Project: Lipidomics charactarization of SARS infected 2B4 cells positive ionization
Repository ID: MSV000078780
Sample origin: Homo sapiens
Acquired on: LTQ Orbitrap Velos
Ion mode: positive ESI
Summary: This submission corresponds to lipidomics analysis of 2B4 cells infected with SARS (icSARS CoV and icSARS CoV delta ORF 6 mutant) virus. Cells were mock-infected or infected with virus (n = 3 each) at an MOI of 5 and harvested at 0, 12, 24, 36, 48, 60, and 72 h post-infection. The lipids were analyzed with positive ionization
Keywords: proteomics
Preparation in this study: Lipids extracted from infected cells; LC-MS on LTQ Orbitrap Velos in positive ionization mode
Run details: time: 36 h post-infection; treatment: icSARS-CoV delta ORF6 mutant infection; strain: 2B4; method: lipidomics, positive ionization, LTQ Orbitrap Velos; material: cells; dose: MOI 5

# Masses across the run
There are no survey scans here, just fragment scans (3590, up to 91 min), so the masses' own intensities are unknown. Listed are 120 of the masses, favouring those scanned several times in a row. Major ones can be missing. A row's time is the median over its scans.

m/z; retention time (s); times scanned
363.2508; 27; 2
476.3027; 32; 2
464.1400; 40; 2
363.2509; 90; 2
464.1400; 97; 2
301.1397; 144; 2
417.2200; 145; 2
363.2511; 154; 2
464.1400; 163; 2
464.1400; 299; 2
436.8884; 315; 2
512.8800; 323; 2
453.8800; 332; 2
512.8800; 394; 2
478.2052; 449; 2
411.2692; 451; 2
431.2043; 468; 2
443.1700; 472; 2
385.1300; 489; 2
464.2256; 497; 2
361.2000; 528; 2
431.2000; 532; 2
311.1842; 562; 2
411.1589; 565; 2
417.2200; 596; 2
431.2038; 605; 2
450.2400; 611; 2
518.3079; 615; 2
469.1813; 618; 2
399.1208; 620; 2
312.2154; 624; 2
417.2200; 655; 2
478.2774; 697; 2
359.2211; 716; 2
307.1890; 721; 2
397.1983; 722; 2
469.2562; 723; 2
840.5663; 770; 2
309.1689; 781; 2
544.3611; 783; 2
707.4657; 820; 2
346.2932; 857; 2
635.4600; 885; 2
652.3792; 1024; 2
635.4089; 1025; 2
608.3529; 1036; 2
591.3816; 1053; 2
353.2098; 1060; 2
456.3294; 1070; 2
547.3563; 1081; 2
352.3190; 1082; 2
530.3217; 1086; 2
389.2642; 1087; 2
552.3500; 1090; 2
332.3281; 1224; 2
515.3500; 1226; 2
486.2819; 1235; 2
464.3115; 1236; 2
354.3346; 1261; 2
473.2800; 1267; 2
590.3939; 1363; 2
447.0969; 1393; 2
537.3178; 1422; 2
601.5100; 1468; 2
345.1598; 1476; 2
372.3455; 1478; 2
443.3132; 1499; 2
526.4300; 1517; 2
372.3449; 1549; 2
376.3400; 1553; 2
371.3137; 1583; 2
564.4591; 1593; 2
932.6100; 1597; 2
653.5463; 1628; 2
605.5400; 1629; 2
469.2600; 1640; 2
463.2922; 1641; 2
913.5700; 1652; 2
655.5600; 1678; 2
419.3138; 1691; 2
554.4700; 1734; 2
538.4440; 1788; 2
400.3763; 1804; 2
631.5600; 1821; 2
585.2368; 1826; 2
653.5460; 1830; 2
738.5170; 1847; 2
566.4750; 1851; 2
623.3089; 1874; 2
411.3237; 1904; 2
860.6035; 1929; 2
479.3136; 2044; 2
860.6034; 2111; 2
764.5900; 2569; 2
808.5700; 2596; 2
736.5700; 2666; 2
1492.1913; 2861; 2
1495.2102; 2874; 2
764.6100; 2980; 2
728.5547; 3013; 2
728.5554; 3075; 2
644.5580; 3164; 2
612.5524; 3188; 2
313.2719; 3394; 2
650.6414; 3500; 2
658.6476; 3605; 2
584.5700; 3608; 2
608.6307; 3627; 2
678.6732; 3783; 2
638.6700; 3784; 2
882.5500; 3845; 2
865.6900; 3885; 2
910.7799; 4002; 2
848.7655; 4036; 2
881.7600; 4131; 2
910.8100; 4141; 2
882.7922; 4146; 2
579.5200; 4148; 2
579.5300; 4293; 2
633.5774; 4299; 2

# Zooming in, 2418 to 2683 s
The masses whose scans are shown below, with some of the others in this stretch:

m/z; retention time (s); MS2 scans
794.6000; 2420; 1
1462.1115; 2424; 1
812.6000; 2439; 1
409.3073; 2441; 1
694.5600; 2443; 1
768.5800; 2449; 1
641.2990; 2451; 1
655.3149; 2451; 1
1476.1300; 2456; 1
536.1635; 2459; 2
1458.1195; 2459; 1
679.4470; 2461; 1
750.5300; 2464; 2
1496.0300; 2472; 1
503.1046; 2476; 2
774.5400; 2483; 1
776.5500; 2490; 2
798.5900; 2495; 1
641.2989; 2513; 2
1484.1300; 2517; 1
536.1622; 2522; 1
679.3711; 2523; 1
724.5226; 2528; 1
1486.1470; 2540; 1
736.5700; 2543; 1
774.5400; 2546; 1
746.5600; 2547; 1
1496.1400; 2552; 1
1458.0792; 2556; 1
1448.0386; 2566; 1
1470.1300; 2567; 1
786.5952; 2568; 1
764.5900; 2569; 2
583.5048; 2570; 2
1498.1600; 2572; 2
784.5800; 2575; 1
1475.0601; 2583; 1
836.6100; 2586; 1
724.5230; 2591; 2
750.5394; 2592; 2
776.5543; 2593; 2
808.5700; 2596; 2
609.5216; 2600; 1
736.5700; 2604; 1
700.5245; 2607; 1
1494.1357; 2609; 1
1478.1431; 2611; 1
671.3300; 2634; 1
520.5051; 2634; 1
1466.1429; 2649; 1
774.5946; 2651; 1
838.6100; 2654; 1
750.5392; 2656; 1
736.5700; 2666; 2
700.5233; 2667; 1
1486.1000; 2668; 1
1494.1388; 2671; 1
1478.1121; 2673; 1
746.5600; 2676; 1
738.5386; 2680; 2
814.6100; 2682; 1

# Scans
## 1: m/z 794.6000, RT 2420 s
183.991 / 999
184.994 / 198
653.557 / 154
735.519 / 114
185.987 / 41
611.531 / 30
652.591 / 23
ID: Best ion formula, uncertain: C46H85NO7P+. (p = 0.51).
Peak formulas, by exact mass:
183.991 C7H5O4P+•

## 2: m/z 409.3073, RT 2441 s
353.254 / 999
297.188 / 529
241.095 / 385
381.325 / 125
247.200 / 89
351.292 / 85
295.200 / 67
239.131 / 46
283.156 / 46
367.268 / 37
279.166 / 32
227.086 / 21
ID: Best ion formula, uncertain: C28H41O2+. This scan alone may not settle the call. Much of the strong signal is not assigned to this ion.

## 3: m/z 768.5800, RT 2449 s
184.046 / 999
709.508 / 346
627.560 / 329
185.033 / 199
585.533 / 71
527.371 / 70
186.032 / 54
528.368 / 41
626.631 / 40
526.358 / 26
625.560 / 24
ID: Losses from the precursor: C3H9N to 709.508, C2H8NO4P to 627.560.

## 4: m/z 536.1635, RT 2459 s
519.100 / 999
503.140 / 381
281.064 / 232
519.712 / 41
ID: Reads as siloxane background ion. This scan alone may not settle the call. (p = 0.93)

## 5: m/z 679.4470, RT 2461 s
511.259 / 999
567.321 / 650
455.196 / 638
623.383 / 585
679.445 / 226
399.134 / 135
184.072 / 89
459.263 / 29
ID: Ion C42H64O5P+, likely [M+H]+ of C42H63O5P; structure open. (p = 0.81). Likely class: Organic phosphoric acids and derivatives.
Peak formulas, by exact mass:
679.445 C42H64O5P+ precursor
623.383 C38H56O5P+ (loss of C4H8)
567.321 C34H48O5P+
511.259 C30H40O5P+
455.196 C26H32O5P+
399.134 C22H24O5P+

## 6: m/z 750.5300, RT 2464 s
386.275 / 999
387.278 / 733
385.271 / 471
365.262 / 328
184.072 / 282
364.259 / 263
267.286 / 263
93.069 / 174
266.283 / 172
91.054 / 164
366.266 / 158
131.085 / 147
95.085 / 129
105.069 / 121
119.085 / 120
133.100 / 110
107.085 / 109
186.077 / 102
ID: Small ions: 133.100 C10H13+, 131.085 C10H11+, 119.085 C9H11+, 107.085 C8H11+, 105.069 C8H9+, 95.085 C7H11+, 93.069 C7H9+, 91.054 C7H7+. Commonly read as 91.054 (benzyl or tropylium), though other structures fit.

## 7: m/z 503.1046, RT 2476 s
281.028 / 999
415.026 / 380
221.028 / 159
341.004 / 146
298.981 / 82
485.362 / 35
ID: Reads as siloxane background ion. This scan alone may not settle the call. (p = 0.93)

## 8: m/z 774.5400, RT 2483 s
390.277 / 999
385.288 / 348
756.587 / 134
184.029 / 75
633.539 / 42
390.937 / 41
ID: Best ion formula, uncertain: C45H77NO7P+. This scan alone may not settle the call. (p = 0.81).
Peak formulas, by exact mass:
390.277 C27H36NO+
385.288 C29H37+

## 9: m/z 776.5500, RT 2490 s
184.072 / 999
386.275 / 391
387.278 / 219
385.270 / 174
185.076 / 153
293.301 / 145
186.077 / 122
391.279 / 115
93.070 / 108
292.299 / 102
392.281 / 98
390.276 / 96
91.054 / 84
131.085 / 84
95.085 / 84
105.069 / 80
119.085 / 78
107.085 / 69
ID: Small ions: 131.085 C10H11+, 119.085 C9H11+, 107.085 C8H11+, 105.069 C8H9+, 95.085 C7H11+, 93.070 C7H9+, 91.054 C7H7+.

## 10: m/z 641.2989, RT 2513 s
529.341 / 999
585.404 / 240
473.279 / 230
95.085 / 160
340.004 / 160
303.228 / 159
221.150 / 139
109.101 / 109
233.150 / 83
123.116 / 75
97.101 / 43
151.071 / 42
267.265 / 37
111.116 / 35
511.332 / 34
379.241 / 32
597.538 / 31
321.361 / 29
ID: Small ions: 123.116 C9H15+, 109.101 C8H13+, 95.085 C7H11+.

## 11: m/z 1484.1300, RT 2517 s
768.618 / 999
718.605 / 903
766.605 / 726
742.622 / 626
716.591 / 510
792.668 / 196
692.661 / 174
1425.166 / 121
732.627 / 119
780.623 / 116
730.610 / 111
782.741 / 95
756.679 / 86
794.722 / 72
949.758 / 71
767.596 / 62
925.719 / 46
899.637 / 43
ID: Best ion formula, uncertain: C84H161N2O14P2+. Another ion of the same compound would help confirm this. Much of the strong signal is not assigned to this ion.

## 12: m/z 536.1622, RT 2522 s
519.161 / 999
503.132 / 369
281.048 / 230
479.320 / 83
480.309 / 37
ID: Reads as siloxane background ion. This scan alone may not settle the call. (p = 0.93)

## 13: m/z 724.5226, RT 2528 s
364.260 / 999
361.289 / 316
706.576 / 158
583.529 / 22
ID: Best ion formula, uncertain: C41H75NO7P+. (p = 0.82). Likely class: Glycerophospholipids.
Peak formulas, by exact mass:
364.260 C18H39NO4P+

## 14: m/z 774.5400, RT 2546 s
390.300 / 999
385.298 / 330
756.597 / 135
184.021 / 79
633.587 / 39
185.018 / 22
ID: Ion formula C45H77NO7P+; adduct and structure open. (p = 0.97). Likely class: Glycerophospholipids. This scan alone may not settle the call.
Peak formulas, by exact mass:
390.300 C24H40NO3+

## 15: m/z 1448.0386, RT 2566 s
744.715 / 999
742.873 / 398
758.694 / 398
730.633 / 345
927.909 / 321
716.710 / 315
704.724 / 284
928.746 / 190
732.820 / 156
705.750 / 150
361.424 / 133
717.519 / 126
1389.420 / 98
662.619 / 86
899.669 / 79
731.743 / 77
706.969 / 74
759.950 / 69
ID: Best ion formula, uncertain: C82H149N2O14P2+. Another ion of the same compound would help confirm this. Much of the strong signal is not assigned to this ion.

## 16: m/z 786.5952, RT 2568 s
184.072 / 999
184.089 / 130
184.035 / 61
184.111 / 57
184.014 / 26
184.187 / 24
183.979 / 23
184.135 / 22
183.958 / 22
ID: [M+H]+ of PC 36:2, C44H84NO8P (rule-based lipid annotation).
Peak formulas, by exact mass:
184.111 C13H14N+
184.072 C5H15NO4P+

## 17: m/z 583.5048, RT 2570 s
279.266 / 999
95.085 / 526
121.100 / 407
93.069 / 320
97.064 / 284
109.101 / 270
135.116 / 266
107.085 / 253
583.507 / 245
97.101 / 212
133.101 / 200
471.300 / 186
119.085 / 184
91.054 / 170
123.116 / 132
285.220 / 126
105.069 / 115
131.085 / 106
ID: Best ion formula, uncertain: C39H67O3+. (p = 0.51).
Peak formulas, by exact mass:
583.507 C39H67O3+ precursor
285.220 C20H29O+
279.266 C19H35O+
135.116 C10H15+
133.101 C10H13+
131.085 C10H11+
123.116 C9H15+
121.100 C9H13+
119.085 C9H11+
109.101 C8H13+
107.085 C8H11+
105.069 C8H9+
97.101 C7H13+
97.064 C6H9O+
95.085 C7H11+
93.069 C7H9+
91.054 C7H7+

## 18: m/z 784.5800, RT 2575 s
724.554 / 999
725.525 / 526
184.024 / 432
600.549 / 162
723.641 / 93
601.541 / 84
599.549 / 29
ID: Best ion formula, uncertain: C44H83NO8P+. This scan alone may not settle the call. Much of the strong signal is not assigned to this ion.

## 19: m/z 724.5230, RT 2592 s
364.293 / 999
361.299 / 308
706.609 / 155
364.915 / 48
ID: Best ion formula, uncertain: C41H75NO7P+. This scan alone may not settle the call. Much of the strong signal is not assigned to this ion.

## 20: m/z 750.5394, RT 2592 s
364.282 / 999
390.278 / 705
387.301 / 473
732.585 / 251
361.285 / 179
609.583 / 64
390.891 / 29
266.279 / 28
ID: Best ion formula, uncertain: C43H77NO7P+. (p = 0.88). Likely class: Glycerophospholipids. This scan alone may not settle the call.
Peak formulas, by exact mass:
390.278 C27H36NO+
387.301 C22H44O3P+
364.282 C22H38NO3+
361.285 C20H42O3P+

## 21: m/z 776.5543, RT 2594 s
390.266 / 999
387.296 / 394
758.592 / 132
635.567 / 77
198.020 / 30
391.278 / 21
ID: Ion formula C45H79NO7P+; adduct and structure open. (p = 0.96) Likely class: Glycerophospholipids. This scan alone may not settle the call.

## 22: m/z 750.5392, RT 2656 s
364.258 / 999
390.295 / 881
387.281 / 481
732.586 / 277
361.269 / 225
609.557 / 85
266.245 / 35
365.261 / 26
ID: Ion formula C43H77NO7P+; adduct and structure open. (p = 0.99). Likely class: Glycerophospholipids.
Peak formulas, by exact mass:
609.557 C42H73O2+
364.258 C18H39NO4P+

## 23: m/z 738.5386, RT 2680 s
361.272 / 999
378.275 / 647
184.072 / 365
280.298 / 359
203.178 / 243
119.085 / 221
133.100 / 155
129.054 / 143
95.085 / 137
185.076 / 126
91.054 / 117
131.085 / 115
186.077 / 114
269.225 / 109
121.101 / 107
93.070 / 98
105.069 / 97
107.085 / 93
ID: Ion formula C42H77NO7P+; adduct and structure open. (p = 1.00). Likely class: Glycerophospholipids.
Peak formulas, by exact mass:
378.275 C19H41NO4P+
361.272 C23H37O3+
280.298 C19H38N+
269.225 C20H29+
203.178 C15H23+
184.072 C5H15NO4P+
133.100 C10H13+
131.085 C10H11+
129.054 C6H9O3+
121.101 C9H13+
119.085 C9H11+
107.085 C8H11+
105.069 C8H9+
95.085 C7H11+
93.070 C7H9+
91.054 C7H7+

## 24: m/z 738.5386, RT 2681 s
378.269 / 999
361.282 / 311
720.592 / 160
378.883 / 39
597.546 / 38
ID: Best ion formula, uncertain: C42H77NO7P+.

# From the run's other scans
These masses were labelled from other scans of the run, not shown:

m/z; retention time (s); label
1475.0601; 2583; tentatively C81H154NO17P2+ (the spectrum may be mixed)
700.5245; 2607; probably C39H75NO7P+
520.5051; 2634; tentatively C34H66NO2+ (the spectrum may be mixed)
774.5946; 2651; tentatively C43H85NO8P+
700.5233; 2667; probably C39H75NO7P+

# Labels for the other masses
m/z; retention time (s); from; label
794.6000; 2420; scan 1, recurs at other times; tentatively C46H85NO7P+ (perhaps background, or a peak's tail)
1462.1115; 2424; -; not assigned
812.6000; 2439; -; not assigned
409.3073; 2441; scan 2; tentatively C28H41O2+ (the spectrum may be mixed)
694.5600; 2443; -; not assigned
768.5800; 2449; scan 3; not assigned
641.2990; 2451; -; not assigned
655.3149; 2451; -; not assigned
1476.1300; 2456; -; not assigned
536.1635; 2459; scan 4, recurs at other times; probably a siloxane background ion (perhaps background, or a peak's tail)
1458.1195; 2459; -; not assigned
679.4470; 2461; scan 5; probably C42H63O5P [M+H]+
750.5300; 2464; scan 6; not assigned
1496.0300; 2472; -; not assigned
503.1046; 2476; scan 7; probably a siloxane background ion
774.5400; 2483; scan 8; tentatively C45H77NO7P+
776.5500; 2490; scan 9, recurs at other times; not assigned (perhaps background, or a peak's tail)
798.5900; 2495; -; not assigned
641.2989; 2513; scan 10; not assigned
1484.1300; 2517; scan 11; tentatively C84H161N2O14P2+ (the spectrum may be mixed)
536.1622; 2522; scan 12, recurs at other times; probably a siloxane background ion (perhaps background, or a peak's tail)
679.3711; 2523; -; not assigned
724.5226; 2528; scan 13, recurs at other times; tentatively C41H75NO7P+ (perhaps background, or a peak's tail)
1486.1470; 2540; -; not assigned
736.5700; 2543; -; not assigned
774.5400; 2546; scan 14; probably C45H77NO7P+
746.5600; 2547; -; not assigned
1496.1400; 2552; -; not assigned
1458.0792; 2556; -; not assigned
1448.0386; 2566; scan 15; tentatively C82H149N2O14P2+ (the spectrum may be mixed)
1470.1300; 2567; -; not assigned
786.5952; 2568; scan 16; PC 36:2, C44H84NO8P [M+H]+
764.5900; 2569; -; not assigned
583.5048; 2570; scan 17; tentatively C39H67O3+
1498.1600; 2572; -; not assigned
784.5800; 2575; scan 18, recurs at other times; tentatively C44H83NO8P+ (the spectrum may be mixed) (perhaps background, or a peak's tail)
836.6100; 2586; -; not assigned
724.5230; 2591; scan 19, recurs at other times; tentatively C41H75NO7P+ (the spectrum may be mixed) (perhaps background, or a peak's tail)
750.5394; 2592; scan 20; tentatively C43H77NO7P+
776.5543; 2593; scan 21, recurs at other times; probably C45H79NO7P+ (perhaps background, or a peak's tail)
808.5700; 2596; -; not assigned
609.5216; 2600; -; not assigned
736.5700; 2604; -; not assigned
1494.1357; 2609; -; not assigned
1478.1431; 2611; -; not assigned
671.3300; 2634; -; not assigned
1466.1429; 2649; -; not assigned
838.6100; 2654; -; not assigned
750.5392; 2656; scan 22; C43H77NO7P+
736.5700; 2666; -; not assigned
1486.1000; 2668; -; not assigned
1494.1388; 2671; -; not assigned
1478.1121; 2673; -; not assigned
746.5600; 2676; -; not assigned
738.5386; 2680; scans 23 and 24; C42H77NO7P+
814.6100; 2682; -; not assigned